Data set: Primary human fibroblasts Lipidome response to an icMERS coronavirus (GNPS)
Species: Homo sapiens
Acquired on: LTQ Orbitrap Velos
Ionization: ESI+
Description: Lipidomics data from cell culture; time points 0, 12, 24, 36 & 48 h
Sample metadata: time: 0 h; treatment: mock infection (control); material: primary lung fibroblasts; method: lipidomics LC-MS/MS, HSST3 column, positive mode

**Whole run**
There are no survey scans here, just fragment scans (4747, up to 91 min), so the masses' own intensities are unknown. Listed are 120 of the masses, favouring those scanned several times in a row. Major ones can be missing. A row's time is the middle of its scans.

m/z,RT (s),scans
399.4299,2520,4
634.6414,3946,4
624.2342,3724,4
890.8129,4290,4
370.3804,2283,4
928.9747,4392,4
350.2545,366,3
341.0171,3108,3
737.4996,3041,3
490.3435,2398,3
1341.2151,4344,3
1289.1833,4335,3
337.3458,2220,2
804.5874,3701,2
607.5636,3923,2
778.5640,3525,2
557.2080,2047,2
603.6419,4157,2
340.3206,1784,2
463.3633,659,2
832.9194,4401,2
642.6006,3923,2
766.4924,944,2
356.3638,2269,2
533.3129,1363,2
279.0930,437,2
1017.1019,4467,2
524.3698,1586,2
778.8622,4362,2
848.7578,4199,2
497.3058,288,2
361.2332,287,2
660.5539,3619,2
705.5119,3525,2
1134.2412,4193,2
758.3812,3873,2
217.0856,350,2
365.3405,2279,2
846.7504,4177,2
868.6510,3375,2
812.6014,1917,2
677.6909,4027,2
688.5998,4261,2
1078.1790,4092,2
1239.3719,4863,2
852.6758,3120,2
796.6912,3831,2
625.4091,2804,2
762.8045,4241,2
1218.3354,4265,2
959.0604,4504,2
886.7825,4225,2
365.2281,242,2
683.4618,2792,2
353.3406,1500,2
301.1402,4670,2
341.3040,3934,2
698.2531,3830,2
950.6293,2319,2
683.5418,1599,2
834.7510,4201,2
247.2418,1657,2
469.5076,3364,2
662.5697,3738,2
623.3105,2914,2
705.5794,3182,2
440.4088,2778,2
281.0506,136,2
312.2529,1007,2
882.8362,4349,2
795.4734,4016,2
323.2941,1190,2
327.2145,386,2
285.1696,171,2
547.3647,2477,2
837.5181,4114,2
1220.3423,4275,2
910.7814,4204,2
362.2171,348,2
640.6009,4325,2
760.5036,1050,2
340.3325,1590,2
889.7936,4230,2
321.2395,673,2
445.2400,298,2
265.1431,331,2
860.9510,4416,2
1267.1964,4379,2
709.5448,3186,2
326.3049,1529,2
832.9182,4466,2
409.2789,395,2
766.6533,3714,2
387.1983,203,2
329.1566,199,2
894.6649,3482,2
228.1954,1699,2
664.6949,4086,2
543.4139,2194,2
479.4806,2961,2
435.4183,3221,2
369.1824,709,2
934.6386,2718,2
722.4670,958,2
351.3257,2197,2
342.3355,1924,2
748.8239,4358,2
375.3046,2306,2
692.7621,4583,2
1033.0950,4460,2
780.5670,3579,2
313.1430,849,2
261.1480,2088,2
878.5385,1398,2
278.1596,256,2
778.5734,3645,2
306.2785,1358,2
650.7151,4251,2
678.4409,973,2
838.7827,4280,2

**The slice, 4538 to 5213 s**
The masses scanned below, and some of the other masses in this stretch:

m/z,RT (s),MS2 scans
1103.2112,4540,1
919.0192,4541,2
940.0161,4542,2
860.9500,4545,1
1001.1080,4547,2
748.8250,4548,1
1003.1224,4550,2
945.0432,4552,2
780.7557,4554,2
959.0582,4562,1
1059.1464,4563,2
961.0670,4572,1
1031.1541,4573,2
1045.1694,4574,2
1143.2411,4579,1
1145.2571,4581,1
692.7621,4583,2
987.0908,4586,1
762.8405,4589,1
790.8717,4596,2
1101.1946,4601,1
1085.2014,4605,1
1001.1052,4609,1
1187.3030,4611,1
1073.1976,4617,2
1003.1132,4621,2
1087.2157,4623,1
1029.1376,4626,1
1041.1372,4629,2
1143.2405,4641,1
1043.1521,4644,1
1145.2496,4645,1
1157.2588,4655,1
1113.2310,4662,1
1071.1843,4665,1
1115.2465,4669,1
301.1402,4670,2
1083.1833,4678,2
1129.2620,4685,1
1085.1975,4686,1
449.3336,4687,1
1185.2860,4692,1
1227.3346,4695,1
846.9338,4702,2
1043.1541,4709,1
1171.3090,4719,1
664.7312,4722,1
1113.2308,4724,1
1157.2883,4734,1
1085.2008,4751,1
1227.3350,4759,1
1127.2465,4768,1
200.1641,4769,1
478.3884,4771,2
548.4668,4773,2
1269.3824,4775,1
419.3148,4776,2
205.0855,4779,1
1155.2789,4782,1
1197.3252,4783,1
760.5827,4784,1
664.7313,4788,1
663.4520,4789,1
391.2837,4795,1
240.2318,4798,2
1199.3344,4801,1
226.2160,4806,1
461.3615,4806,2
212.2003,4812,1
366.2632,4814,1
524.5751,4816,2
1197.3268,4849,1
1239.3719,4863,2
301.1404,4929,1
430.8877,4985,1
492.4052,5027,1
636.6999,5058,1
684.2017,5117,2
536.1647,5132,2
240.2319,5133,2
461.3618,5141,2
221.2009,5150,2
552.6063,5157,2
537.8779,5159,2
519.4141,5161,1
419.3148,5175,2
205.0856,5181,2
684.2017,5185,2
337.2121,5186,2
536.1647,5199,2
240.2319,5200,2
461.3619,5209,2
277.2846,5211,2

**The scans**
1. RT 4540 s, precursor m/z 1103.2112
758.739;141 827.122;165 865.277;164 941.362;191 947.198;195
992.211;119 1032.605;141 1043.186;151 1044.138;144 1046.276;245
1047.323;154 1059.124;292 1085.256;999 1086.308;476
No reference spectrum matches. Formula: undetermined. Mass differences fit C3H9N to 1044.138, C2H4O2 to 1043.186.

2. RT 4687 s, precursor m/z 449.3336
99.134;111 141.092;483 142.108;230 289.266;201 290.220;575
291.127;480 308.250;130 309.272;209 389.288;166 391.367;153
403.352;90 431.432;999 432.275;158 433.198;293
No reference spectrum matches. Formula: undetermined. By mass alone: 142.108 C5H12N5+, 141.092 C8H13O2+.

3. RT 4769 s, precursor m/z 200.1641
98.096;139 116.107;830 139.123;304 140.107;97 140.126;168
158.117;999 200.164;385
Ion C11H22NO2+, likely [M+H]+ of C11H21NO2; structure open.
Fragment ions: 98.096 C6H12N+ | 116.107 C6H14NO+ (loss of C5H8O) | 140.107 C8H14NO+ (loss of C3H8O) | 158.117 C8H16NO2+ (loss of C3H6) | 200.164 precursor

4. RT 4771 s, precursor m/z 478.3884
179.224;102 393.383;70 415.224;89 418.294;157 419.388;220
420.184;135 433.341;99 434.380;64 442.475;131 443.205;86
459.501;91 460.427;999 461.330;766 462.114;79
Ion formula probably C29H52NO4+.

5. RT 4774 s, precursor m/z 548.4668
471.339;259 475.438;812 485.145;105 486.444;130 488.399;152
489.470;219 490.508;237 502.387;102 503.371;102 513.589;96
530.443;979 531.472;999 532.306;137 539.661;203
Ion formula probably C34H62NO4+.

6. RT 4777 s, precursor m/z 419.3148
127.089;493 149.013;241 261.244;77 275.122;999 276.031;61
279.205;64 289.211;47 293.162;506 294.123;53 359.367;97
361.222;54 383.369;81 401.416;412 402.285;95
Ion formula probably C26H43O4+. A better scan would help confirm this. Some main peaks are unassigned, so the spectrum may be mixed.

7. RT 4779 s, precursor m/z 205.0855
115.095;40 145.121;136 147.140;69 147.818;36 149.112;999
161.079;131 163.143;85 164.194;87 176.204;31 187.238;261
Ion formula probably C12H13O3+. A better scan would help confirm this. Some main peaks are unassigned, so the spectrum may be mixed.

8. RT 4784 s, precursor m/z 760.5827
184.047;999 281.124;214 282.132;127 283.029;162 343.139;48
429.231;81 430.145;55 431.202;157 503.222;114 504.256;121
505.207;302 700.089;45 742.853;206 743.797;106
Ion formula C42H83NO8P+; adduct and structure open.

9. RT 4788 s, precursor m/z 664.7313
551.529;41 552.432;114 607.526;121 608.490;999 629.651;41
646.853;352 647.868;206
Reads as inorganic or metal-containing ion. A better scan would help confirm this.

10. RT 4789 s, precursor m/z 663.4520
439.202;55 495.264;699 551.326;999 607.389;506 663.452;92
Likely Tris(2,4-di-tert-butylphenyl)phosphate, CC(C)(C)c1ccc(OP(=O)(Oc2ccc(C(C)(C)C)cc2C(C)(C)C)Oc2ccc(C(C)(C)C)cc2C(C)(C)C)c(C(C)(C)C)c1 or a close isomer (C42H63O4P, [M+H]+). Likely class: Organic phosphoric acids and derivatives.
Possible structures for C42H63O4P [M+H]+ (probability): Tris(2,4-di-tert-butylphenyl)phosphate, CC(C)(C)c1ccc(OP(=O)(Oc2ccc(C(C)(C)C)cc2C(C)(C)C)Oc2ccc(C(C)(C)C)cc2C(C)(C)C)c(C(C)(C)C)c1 0.49 | tris(3,5-ditert-butylphenyl) phosphate, CC(C)(C)c1cc(OP(=O)(Oc2cc(C(C)(C)C)cc(C(C)(C)C)c2)Oc2cc(C(C)(C)C)cc(C(C)(C)C)c2)cc(C(C)(C)C)c1 0.04 | other 0.47
Fragment ions: 439.202 C26H32O4P+ | 495.264 C30H40O4P+ | 551.326 C34H48O4P+ | 607.389 C38H56O4P+ (loss of C4H8) | 663.452 precursor

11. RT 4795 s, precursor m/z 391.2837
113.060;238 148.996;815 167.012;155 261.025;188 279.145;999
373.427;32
Ion formula probably C24H39O4+. A better scan would help confirm this. Some main peaks are unassigned, so the spectrum may be mixed.

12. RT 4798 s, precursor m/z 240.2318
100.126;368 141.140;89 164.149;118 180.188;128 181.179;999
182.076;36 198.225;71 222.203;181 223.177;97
Ion formula probably C15H30NO+. A better scan would help confirm this. Some main peaks are unassigned, so the spectrum may be mixed.

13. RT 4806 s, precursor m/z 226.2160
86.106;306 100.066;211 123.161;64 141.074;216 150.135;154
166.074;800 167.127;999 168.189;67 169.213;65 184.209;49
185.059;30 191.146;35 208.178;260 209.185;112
Ion formula probably C14H28NO+. A better scan would help confirm this. Some main peaks are unassigned, so the spectrum may be mixed.

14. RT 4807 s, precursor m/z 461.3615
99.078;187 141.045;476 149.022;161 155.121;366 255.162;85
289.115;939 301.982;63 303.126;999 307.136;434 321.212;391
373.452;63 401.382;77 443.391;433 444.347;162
Ion formula probably C29H49O4+. A better scan would help confirm this. Some main peaks are unassigned, so the spectrum may be mixed.

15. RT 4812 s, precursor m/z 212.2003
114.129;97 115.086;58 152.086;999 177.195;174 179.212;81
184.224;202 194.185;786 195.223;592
Ion formula probably C13H26NO+. Some main peaks are unassigned, so the spectrum may be mixed.

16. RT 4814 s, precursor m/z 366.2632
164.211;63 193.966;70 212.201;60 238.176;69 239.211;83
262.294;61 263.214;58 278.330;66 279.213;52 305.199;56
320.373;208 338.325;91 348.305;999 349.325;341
Ion formula probably C21H36NO4+. Some main peaks are unassigned, so the spectrum may be mixed.

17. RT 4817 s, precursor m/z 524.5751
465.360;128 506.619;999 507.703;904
Ion formula probably C35H74NO+.

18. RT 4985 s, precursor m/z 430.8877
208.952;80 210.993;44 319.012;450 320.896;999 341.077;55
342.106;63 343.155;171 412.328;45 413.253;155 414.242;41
Reads as inorganic or metal-containing ion. A better scan would help confirm this.

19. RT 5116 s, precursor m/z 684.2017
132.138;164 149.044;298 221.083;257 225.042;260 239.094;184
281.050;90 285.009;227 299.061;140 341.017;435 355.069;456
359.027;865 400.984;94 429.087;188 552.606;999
Reads as siloxane background ion.

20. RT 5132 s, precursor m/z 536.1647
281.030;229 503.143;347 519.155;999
Reads as siloxane background ion. A better scan would help confirm this.

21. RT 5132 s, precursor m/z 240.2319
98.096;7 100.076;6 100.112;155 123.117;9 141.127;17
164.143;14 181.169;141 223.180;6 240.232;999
Ion formula probably C15H30NO+.
Fragment ions: 98.096 C6H12N+ | 100.076 C5H10NO+ | 100.112 C6H14N+ | 123.117 C9H15+ | 141.127 C9H17O+ (loss of C6H13N) | 240.232 precursor

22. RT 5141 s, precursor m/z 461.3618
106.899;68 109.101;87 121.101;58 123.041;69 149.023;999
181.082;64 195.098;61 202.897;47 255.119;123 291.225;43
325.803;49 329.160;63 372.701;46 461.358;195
Ion C29H49O4+, likely [M+H]+ of C29H48O4; structure open. Likely class: Benzene and substituted derivatives. A better scan would help confirm this.
Possible structures for C29H48O4 [M+H]+ (probability): 1-O-decyl 2-O-undecyl benzene-1,2-dicarboxylate, CCCCCCCCCCCOC(=O)c1ccccc1C(=O)OCCCCCCCCCC 0.13 | 2-henicosoxycarbonylbenzoic acid, CCCCCCCCCCCCCCCCCCCCCOC(=O)c1ccccc1C(=O)O 0.08 | other 0.79
Fragment ions: 109.101 C8H13+ | 121.101 C9H13+ | 149.023 C8H5O3+ | 461.358 precursor

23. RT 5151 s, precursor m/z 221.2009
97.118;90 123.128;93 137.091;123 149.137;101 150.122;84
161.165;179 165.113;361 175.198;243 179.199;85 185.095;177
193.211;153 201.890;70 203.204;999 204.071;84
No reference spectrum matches. Formula: undetermined.

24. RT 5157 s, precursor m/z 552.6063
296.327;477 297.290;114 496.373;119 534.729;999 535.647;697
Ion formula probably C37H78NO+.

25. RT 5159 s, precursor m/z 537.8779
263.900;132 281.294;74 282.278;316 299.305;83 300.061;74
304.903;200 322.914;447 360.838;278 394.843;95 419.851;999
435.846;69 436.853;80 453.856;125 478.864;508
Reads as inorganic or metal-containing ion.

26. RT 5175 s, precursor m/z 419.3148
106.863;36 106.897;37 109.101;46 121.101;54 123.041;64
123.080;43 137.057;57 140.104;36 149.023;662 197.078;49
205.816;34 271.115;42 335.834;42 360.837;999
Ion C26H43O4+, likely [M+H]+ of C26H42O4; structure open.

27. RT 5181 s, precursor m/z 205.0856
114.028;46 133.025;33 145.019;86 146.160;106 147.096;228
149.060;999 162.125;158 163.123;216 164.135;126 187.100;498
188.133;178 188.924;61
Ion formula probably C12H13O3+. A better scan would help confirm this. Some main peaks are unassigned, so the spectrum may be mixed.

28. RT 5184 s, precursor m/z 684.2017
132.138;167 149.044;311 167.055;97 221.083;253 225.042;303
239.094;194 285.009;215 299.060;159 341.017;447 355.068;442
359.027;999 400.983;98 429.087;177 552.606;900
Reads as siloxane background ion.

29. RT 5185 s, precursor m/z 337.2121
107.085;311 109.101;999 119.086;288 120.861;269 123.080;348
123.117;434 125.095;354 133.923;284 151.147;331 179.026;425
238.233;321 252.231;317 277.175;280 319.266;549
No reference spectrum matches. Formula: undetermined. By mass alone: 151.147 C11H19+, 123.117 C9H15+, 119.086 C9H11+, 109.101 C8H13+, 107.085 C8H11+.

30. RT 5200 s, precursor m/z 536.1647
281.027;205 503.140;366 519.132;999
Reads as siloxane background ion. A better scan would help confirm this.

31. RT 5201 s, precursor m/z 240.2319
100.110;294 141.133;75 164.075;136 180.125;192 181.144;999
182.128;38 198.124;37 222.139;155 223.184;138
Ion formula probably C15H30NO+. Some main peaks are unassigned, so the spectrum may be mixed.

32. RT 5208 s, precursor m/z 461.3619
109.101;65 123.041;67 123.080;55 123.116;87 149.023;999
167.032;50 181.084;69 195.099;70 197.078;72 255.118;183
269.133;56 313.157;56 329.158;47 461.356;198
Ion C29H49O4+, likely [M+H]+ of C29H48O4; structure open. Likely class: Benzene and substituted derivatives. A better scan would help confirm this.
Possible structures for C29H48O4 [M+H]+ (probability): 1-O-decyl 2-O-undecyl benzene-1,2-dicarboxylate, CCCCCCCCCCCOC(=O)c1ccccc1C(=O)OCCCCCCCCCC 0.22 | CCCCCCCCCCCCCCOC(=O)c1ccccc1C(=O)OC(C(C)C)C(C)C 0.04 | 2-O-heptan-2-yl 1-O-tetradecyl benzene-1,2-dicarboxylate, CCCCCCCCCCCCCCOC(=O)c1ccccc1C(=O)OC(C)CCCCC 0.03 | 1-O-decyl 2-O-(9-methyldecyl) benzene-1,2-dicarboxylate, CCCCCCCCCCOC(=O)c1ccccc1C(=O)OCCCCCCCCC(C)C 0.03 | other 0.68
Fragment ions: 109.101 C8H13+ | 123.080 C8H11O+ | 123.116 C9H15+ | 149.023 C8H5O3+ | 167.032 C8H7O4+ | 461.356 precursor

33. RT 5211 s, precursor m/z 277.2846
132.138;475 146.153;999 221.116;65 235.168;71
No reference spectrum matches. Formula: undetermined. By mass alone: 146.153 C8H20NO+, 132.138 C7H18NO+.

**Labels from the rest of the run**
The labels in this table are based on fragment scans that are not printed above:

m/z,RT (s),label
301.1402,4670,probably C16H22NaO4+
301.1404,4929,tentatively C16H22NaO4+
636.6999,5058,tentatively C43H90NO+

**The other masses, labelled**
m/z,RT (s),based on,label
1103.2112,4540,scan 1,unknown
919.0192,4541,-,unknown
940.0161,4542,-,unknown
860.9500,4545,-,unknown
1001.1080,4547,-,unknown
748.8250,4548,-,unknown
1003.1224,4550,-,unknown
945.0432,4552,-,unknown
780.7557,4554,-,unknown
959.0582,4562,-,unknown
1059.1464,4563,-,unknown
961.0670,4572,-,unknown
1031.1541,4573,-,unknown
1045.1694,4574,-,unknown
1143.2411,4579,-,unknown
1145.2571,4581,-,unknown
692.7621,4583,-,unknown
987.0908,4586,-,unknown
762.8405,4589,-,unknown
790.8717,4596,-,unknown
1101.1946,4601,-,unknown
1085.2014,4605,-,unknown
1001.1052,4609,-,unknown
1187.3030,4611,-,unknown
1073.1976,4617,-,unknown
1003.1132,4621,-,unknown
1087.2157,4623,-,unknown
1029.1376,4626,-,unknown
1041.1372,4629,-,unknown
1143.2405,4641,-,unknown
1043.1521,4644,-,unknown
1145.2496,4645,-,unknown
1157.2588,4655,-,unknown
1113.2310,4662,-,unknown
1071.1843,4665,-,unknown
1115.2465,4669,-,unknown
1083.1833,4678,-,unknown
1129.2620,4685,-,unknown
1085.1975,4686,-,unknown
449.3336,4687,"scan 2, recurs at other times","unknown (perhaps background, or a peak's tail)"
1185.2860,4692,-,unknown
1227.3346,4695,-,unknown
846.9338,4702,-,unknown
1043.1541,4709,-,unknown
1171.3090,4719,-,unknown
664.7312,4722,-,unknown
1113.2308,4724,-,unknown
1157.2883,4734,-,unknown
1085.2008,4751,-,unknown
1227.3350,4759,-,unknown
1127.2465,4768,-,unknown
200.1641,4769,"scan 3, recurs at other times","probably C11H21NO2 [M+H]+ (perhaps background, or a peak's tail)"
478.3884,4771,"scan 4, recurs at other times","tentatively C29H52NO4+ (perhaps background, or a peak's tail)"
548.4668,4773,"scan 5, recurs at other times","tentatively C34H62NO4+ (perhaps background, or a peak's tail)"
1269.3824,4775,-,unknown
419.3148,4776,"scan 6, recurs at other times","tentatively C26H43O4+ (the spectrum may be mixed) (perhaps background, or a peak's tail)"
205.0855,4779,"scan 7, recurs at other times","tentatively C12H13O3+ (the spectrum may be mixed) (perhaps background, or a peak's tail)"
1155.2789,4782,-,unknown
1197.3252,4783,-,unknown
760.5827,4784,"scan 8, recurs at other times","probably C42H83NO8P+ (perhaps background, or a peak's tail)"
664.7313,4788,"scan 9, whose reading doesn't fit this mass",unknown
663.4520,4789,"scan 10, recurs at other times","likely Tris(2,4-di-tert-butylphenyl)phosphate or an isomer, C42H63O4P [M+H]+, usually a lab contaminant (perhaps background, or a peak's tail)"
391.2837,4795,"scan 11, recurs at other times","tentatively C24H39O4+ (the spectrum may be mixed) (perhaps background, or a peak's tail)"
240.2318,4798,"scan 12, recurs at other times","tentatively C15H30NO+ (the spectrum may be mixed) (perhaps background, or a peak's tail)"
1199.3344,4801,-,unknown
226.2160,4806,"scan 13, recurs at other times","tentatively C14H28NO+ (the spectrum may be mixed) (perhaps background, or a peak's tail)"
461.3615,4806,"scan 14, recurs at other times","tentatively C29H49O4+ (the spectrum may be mixed) (perhaps background, or a peak's tail)"
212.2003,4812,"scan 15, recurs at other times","tentatively C13H26NO+ (the spectrum may be mixed) (perhaps background, or a peak's tail)"
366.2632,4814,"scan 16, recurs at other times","tentatively C21H36NO4+ (the spectrum may be mixed) (perhaps background, or a peak's tail)"
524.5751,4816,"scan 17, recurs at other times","tentatively C35H74NO+ (perhaps background, or a peak's tail)"
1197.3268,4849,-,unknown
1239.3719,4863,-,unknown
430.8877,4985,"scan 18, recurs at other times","probably an inorganic or metal-containing ion (perhaps background, or a peak's tail)"
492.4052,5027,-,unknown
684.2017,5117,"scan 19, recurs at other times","probably a siloxane background ion (perhaps background, or a peak's tail)"
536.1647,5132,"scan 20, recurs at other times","probably a siloxane background ion (perhaps background, or a peak's tail)"
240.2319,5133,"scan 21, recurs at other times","tentatively C15H30NO+ (perhaps background, or a peak's tail)"
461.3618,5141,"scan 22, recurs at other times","probably C29H48O4 [M+H]+ (perhaps background, or a peak's tail)"
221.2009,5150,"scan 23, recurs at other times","unknown (perhaps background, or a peak's tail)"
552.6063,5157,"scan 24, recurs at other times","tentatively C37H78NO+ (perhaps background, or a peak's tail)"
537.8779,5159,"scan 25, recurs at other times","probably an inorganic or metal-containing ion (perhaps background, or a peak's tail)"
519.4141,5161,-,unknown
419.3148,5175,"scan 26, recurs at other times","probably C26H42O4 [M+H]+ (perhaps background, or a peak's tail)"
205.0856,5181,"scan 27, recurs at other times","tentatively C12H13O3+ (the spectrum may be mixed) (perhaps background, or a peak's tail)"
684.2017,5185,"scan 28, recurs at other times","probably a siloxane background ion (perhaps background, or a peak's tail)"
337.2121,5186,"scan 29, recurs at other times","unknown (perhaps background, or a peak's tail)"
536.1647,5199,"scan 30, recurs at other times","probably a siloxane background ion (perhaps background, or a peak's tail)"
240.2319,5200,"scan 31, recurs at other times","tentatively C15H30NO+ (the spectrum may be mixed) (perhaps background, or a peak's tail)"
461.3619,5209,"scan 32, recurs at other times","probably C29H48O4 [M+H]+ (perhaps background, or a peak's tail)"
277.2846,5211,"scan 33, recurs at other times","unknown (perhaps background, or a peak's tail)"